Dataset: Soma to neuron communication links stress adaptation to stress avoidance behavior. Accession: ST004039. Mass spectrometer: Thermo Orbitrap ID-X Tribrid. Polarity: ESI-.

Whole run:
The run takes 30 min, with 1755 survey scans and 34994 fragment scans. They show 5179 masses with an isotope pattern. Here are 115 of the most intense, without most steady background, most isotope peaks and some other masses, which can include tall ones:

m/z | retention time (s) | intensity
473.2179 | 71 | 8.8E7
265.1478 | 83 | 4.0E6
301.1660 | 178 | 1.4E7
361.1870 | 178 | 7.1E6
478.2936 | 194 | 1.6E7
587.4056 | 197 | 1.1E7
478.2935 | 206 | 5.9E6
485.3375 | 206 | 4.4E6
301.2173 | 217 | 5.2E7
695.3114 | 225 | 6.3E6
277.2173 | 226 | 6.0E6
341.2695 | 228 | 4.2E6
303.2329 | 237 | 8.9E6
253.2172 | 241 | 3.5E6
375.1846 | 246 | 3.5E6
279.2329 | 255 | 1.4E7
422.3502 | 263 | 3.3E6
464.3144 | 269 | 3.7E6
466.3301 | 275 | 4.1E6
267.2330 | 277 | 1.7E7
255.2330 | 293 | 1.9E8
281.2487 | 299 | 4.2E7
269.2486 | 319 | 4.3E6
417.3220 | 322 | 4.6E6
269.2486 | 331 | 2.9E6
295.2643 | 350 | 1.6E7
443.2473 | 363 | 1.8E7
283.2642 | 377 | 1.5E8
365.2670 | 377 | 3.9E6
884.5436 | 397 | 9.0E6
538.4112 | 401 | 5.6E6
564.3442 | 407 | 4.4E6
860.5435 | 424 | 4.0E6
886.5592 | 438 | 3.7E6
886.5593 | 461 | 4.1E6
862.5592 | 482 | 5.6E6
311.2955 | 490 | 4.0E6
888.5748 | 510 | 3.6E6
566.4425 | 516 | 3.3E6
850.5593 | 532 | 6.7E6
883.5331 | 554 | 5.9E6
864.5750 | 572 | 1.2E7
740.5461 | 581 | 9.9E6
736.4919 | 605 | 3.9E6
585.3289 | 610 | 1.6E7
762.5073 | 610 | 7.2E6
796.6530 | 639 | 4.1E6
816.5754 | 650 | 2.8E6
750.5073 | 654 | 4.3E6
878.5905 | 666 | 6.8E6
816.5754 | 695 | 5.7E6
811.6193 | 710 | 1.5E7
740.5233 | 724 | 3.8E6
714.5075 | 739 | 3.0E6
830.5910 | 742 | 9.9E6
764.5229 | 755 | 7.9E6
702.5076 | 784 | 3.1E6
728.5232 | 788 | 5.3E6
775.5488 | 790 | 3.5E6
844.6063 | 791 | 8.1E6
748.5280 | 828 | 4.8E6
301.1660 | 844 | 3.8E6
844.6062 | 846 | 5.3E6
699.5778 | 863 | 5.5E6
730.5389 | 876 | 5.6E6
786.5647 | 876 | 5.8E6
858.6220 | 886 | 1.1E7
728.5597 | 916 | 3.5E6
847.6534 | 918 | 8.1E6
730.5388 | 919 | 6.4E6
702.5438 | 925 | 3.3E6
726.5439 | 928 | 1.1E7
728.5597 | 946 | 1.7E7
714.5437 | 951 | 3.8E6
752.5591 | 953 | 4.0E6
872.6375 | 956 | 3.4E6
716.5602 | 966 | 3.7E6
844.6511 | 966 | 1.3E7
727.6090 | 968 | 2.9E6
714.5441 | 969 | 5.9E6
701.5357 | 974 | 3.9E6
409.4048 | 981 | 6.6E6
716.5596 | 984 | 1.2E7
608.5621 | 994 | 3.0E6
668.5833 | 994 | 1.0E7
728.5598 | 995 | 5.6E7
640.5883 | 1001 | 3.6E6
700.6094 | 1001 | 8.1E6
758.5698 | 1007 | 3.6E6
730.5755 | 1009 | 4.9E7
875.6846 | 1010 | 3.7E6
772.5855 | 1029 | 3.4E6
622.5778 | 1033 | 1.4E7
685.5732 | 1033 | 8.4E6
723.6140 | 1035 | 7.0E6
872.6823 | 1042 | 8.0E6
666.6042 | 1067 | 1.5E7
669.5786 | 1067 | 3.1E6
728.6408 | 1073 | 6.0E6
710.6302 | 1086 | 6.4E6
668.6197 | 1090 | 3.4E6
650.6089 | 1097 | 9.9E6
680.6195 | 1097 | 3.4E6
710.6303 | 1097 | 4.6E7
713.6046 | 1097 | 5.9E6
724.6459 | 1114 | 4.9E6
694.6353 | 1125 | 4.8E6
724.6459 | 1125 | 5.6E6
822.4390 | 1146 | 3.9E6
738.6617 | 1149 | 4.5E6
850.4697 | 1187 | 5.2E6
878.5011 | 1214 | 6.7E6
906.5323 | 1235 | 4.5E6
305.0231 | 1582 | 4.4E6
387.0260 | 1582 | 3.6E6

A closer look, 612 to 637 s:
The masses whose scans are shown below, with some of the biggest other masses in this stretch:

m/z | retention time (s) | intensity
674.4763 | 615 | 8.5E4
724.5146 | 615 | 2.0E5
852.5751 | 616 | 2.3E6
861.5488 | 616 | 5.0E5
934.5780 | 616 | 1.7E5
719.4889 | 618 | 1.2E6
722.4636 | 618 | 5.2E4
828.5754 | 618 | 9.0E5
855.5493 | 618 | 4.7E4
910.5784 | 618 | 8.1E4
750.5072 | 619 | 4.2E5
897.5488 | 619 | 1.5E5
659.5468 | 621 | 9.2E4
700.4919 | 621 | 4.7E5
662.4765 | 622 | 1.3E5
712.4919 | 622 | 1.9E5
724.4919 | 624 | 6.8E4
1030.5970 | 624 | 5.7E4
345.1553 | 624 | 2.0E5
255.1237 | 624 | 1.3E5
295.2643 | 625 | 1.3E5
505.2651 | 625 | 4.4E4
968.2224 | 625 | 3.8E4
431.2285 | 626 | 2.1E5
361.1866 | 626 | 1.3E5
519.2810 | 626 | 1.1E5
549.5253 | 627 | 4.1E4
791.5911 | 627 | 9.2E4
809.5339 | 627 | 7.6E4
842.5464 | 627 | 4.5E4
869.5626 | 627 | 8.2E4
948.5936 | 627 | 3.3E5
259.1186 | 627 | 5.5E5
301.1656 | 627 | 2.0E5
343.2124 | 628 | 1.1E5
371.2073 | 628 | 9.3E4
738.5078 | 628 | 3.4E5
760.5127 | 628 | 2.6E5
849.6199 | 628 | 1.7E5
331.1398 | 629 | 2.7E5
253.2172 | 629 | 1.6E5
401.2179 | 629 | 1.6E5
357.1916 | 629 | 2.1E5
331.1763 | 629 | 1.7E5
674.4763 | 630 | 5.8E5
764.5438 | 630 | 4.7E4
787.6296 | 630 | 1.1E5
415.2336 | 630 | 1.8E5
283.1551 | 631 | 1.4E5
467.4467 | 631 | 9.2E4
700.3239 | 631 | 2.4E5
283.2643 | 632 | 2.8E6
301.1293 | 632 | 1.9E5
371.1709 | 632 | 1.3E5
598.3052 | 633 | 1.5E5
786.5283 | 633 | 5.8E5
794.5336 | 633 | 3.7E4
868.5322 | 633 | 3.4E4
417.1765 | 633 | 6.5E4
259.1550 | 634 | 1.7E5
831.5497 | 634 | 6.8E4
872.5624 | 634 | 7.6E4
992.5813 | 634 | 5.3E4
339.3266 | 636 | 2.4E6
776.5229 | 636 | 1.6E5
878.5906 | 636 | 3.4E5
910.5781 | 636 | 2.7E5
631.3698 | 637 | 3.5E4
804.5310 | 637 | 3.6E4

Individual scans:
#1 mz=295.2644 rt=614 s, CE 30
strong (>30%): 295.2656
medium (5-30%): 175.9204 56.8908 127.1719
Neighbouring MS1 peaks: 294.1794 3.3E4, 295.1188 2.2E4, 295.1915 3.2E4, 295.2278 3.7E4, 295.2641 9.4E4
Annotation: Best ion formula, uncertain: C19H35O2-. This scan alone may not settle the call. The spectrum may be mixed.

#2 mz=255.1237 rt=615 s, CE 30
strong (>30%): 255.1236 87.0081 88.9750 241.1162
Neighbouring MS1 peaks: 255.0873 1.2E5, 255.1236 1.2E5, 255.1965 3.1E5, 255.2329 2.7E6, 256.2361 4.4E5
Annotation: Best ion formula, uncertain: C13H19O5-. The spectrum may be mixed.

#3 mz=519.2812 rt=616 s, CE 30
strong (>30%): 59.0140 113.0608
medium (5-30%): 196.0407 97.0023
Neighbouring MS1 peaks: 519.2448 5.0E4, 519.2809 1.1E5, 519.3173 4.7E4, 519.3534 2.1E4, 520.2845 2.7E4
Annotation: Best ion formula, uncertain: C25H43O11-. This scan alone may not settle the call. The spectrum may be mixed.

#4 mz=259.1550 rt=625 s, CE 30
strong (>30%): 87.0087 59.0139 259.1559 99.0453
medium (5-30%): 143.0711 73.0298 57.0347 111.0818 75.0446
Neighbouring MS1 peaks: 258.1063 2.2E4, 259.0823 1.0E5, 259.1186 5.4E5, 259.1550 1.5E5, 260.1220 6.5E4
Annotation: Ion formula C13H23O5-; adduct and structure open.

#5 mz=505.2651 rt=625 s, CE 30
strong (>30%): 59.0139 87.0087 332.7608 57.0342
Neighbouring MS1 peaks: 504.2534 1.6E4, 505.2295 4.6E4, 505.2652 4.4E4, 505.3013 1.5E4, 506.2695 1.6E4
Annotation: Best ion formula, uncertain: C24H41O11-. This ion alone may not settle the call. The spectrum may be mixed.

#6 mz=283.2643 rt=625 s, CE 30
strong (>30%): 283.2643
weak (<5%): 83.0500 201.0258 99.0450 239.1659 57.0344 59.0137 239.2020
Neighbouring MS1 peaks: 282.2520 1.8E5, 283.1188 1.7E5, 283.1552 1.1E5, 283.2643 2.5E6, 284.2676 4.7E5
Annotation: Assigned product ions: 239.2020 C15H27O2-, 99.0450 C5H7O2-, 83.0500 C5H7O-, 59.0137 C2H3O2-, 57.0344 C3H5O-. Ion C18H35O2-, likely [M-H]- of C18H36O2; structure open.

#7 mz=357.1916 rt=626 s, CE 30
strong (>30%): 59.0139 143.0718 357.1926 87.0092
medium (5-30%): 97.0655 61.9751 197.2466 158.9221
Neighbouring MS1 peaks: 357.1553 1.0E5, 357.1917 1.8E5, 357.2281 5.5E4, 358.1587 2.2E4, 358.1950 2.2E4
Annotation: Peaks explained: 143.0718 C7H11O3-, 97.0655 C6H9O-, 87.0092 C3H3O3-, 59.0139 C2H3O2-. Ion formula C18H29O7-; adduct and structure open.

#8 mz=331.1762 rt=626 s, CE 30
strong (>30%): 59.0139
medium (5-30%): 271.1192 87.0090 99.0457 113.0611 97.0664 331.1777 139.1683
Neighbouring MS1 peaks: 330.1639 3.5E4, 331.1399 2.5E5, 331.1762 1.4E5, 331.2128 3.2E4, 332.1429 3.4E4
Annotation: Assigned product ions: 271.1192 C13H19O6-, 113.0611 C6H9O2-, 99.0457 C5H7O2-, 97.0664 C6H9O-, 87.0090 C3H3O3-, 59.0139 C2H3O2-. Ion formula C16H27O7-; adduct and structure open.

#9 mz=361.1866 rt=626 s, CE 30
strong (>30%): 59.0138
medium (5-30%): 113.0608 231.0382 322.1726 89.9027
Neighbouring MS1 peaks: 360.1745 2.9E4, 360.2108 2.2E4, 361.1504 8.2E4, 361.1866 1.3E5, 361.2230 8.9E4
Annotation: Peaks explained: 113.0608 C6H9O2-, 59.0138 C2H3O2-. Ion formula C17H29O8-; adduct and structure open.

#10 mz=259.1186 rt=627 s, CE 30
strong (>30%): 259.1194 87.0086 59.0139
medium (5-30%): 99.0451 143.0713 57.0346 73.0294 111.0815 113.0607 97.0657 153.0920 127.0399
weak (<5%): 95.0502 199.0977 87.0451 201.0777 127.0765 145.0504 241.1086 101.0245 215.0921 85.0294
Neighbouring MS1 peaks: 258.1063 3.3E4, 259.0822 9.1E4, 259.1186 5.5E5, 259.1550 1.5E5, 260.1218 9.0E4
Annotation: Assigned ions: 99.0451 C5H7O2-, 87.0086 C3H3O3-, 59.0139 C2H3O2-. Ion formula C12H19O6-; adduct and structure open.

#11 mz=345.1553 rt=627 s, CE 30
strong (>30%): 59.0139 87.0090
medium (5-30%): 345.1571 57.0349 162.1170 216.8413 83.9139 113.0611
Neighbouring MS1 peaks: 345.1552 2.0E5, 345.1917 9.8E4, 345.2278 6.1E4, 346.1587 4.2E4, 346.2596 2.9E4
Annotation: Fragments: 87.0090 C3H3O3-, 59.0139 C2H3O2-. Ion formula C16H25O8-; adduct and structure open.

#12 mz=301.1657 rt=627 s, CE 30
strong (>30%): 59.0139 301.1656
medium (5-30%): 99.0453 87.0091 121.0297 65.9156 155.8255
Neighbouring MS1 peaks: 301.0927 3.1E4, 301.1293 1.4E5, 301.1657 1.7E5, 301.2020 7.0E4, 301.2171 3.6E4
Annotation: Assigned product ions: 121.0297 C7H5O2-, 99.0453 C5H7O2-, 87.0091 C3H3O3-, 59.0139 C2H3O2-. Ion formula C15H25O6-; adduct and structure open.

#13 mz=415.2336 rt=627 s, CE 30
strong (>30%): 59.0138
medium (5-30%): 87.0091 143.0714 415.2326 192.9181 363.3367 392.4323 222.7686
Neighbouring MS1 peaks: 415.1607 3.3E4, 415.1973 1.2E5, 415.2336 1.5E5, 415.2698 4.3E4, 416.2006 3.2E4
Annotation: Assigned product ions: 143.0714 C7H11O3-, 87.0091 C3H3O3-, 59.0138 C2H3O2-. Ion formula C21H35O8-; adduct and structure open.

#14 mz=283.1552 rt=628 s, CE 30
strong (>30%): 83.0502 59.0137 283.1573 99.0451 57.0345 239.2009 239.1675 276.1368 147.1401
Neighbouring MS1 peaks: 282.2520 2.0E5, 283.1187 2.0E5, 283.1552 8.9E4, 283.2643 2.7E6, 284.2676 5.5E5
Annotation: Fragments: 99.0451 C5H7O2-, 83.0502 C5H7O-, 59.0137 C2H3O2-, 57.0345 C3H5O-. Ion formula C15H23O5-; adduct and structure open.

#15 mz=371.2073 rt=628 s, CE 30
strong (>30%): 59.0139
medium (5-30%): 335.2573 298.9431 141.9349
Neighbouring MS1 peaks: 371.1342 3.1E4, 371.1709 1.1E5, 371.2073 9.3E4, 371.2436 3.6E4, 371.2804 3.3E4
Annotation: Ion formula C19H31O7-; adduct and structure open.

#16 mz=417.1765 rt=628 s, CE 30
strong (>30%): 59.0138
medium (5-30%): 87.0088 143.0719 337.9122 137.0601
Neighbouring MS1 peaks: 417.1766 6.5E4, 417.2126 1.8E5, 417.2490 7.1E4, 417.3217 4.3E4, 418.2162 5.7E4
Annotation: Fragments: 143.0719 C7H11O3-, 137.0601 C8H9O2-, 87.0088 C3H3O3-, 59.0138 C2H3O2-. Ion formula C19H29O10-; adduct and structure open.

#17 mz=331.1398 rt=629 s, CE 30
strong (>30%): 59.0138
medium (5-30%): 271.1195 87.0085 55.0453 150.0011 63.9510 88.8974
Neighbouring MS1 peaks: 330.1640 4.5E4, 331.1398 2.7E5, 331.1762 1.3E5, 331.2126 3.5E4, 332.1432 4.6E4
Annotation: Peaks explained: 271.1195 C13H19O6-, 87.0085 C3H3O3-, 59.0138 C2H3O2-. Ion formula C15H23O8-; adduct and structure open.

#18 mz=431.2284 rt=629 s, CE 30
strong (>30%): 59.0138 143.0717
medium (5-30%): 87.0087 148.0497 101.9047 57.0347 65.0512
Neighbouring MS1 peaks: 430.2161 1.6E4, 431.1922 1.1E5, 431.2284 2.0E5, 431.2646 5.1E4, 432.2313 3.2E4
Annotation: Peaks explained: 143.0717 C7H11O3-, 59.0138 C2H3O2-. Ion formula C21H35O9-; adduct and structure open.

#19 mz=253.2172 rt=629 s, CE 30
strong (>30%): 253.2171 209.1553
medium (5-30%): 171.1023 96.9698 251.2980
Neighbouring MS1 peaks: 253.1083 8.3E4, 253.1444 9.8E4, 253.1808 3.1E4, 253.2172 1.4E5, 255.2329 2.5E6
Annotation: Ion formula C16H29O2-; adduct and structure open. Possibly formed in the source.

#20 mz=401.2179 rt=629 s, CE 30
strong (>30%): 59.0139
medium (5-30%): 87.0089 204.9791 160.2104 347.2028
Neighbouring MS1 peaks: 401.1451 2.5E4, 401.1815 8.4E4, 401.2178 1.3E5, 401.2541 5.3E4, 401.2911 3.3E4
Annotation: Peaks explained: 87.0089 C3H3O3-, 59.0139 C2H3O2-. Ion formula C20H33O8-; adduct and structure open.

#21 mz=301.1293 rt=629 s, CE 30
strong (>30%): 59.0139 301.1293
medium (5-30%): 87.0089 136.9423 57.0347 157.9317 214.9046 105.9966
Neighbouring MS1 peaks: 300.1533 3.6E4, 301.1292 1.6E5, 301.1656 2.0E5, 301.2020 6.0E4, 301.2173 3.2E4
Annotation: Fragment formulas: 87.0089 C3H3O3-, 59.0139 C2H3O2-, 57.0347 C3H5O-. Ion formula C14H21O7-; adduct and structure open.

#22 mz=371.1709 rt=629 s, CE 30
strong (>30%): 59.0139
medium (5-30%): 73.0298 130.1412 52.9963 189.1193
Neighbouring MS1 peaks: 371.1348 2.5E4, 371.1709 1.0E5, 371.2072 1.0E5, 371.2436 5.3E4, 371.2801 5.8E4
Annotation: Assigned ions: 73.0298 C3H5O2-, 59.0139 C2H3O2-. Ion formula C18H27O8-; adduct and structure open.

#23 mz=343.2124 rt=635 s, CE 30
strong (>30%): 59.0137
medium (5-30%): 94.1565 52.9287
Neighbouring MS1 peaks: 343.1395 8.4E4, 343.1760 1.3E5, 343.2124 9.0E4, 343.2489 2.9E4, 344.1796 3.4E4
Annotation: Ion formula C18H31O6-; adduct and structure open. This scan alone may not settle the call. The spectrum may be mixed.

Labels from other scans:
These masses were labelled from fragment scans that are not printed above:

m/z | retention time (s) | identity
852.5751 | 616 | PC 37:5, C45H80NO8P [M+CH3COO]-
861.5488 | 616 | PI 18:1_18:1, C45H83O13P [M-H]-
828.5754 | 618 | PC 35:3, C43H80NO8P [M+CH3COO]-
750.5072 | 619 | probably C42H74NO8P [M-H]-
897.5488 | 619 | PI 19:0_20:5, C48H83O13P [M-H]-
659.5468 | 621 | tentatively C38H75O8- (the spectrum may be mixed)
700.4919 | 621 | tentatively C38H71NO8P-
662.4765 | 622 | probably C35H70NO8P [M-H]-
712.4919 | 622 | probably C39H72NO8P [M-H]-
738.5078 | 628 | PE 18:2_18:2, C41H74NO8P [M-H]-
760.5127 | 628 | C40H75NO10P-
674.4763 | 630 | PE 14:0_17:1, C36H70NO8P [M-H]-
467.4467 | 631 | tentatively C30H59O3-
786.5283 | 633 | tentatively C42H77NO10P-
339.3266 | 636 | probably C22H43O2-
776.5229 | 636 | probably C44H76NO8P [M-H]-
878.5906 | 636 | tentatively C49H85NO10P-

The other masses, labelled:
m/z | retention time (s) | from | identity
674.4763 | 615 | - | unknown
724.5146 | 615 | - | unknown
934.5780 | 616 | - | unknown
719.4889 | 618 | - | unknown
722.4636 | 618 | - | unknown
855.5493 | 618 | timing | probably [M+NO3]- of the molecule that gives 852.5751 (PC 37:5)
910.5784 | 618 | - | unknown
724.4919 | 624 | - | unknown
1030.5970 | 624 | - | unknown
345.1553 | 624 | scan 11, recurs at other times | C16H25O8- (perhaps background, or a peak's tail)
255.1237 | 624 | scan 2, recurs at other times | tentatively C13H19O5- (the spectrum may be mixed) (perhaps background, or a peak's tail)
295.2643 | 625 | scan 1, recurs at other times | tentatively C19H35O2- (the spectrum may be mixed) (perhaps background, or a peak's tail)
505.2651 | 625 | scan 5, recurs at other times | tentatively C24H41O11- (the spectrum may be mixed) (perhaps background, or a peak's tail)
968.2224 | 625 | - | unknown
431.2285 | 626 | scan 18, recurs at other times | C21H35O9- (perhaps background, or a peak's tail)
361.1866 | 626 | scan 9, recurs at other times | C17H29O8- (perhaps background, or a peak's tail)
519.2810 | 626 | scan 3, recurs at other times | tentatively C25H43O11- (the spectrum may be mixed) (perhaps background, or a peak's tail)
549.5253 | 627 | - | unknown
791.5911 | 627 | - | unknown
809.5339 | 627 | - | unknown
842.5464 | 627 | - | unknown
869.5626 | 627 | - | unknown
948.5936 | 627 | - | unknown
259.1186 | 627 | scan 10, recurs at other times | C12H19O6- (perhaps background, or a peak's tail)
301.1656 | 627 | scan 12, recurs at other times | C15H25O6- (perhaps background, or a peak's tail)
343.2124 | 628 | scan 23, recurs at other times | probably C18H31O6- (the spectrum may be mixed) (perhaps background, or a peak's tail)
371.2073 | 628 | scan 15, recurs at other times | C19H31O7- (perhaps background, or a peak's tail)
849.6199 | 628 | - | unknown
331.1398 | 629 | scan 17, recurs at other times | C15H23O8- (perhaps background, or a peak's tail)
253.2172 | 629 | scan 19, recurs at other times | C16H29O2- (perhaps background, or a peak's tail)
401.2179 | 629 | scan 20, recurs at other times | C20H33O8- (perhaps background, or a peak's tail)
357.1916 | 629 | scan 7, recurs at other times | C18H29O7- (perhaps background, or a peak's tail)
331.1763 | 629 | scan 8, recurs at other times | C16H27O7- (perhaps background, or a peak's tail)
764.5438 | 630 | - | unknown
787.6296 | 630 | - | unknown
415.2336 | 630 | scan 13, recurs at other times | C21H35O8- (perhaps background, or a peak's tail)
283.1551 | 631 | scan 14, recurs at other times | C15H23O5- (perhaps background, or a peak's tail)
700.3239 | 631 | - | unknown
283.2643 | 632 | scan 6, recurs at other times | probably C18H36O2 [M-H]- (perhaps background, or a peak's tail)
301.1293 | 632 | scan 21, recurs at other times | C14H21O7- (perhaps background, or a peak's tail)
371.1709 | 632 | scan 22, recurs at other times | C18H27O8- (perhaps background, or a peak's tail)
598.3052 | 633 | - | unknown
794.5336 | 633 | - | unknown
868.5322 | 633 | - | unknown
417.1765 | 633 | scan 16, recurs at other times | C19H29O10- (perhaps background, or a peak's tail)
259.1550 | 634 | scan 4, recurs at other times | C13H23O5- (perhaps background, or a peak's tail)
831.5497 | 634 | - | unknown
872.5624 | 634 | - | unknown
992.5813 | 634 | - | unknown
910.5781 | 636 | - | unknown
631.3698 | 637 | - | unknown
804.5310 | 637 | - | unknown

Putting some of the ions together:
- At 616 s, 2 masses probably come from one molecule, PC 37:5 (C45H80NO8P): 852.5751 [M+CH3COO]- and 855.5493 [M+NO3]-.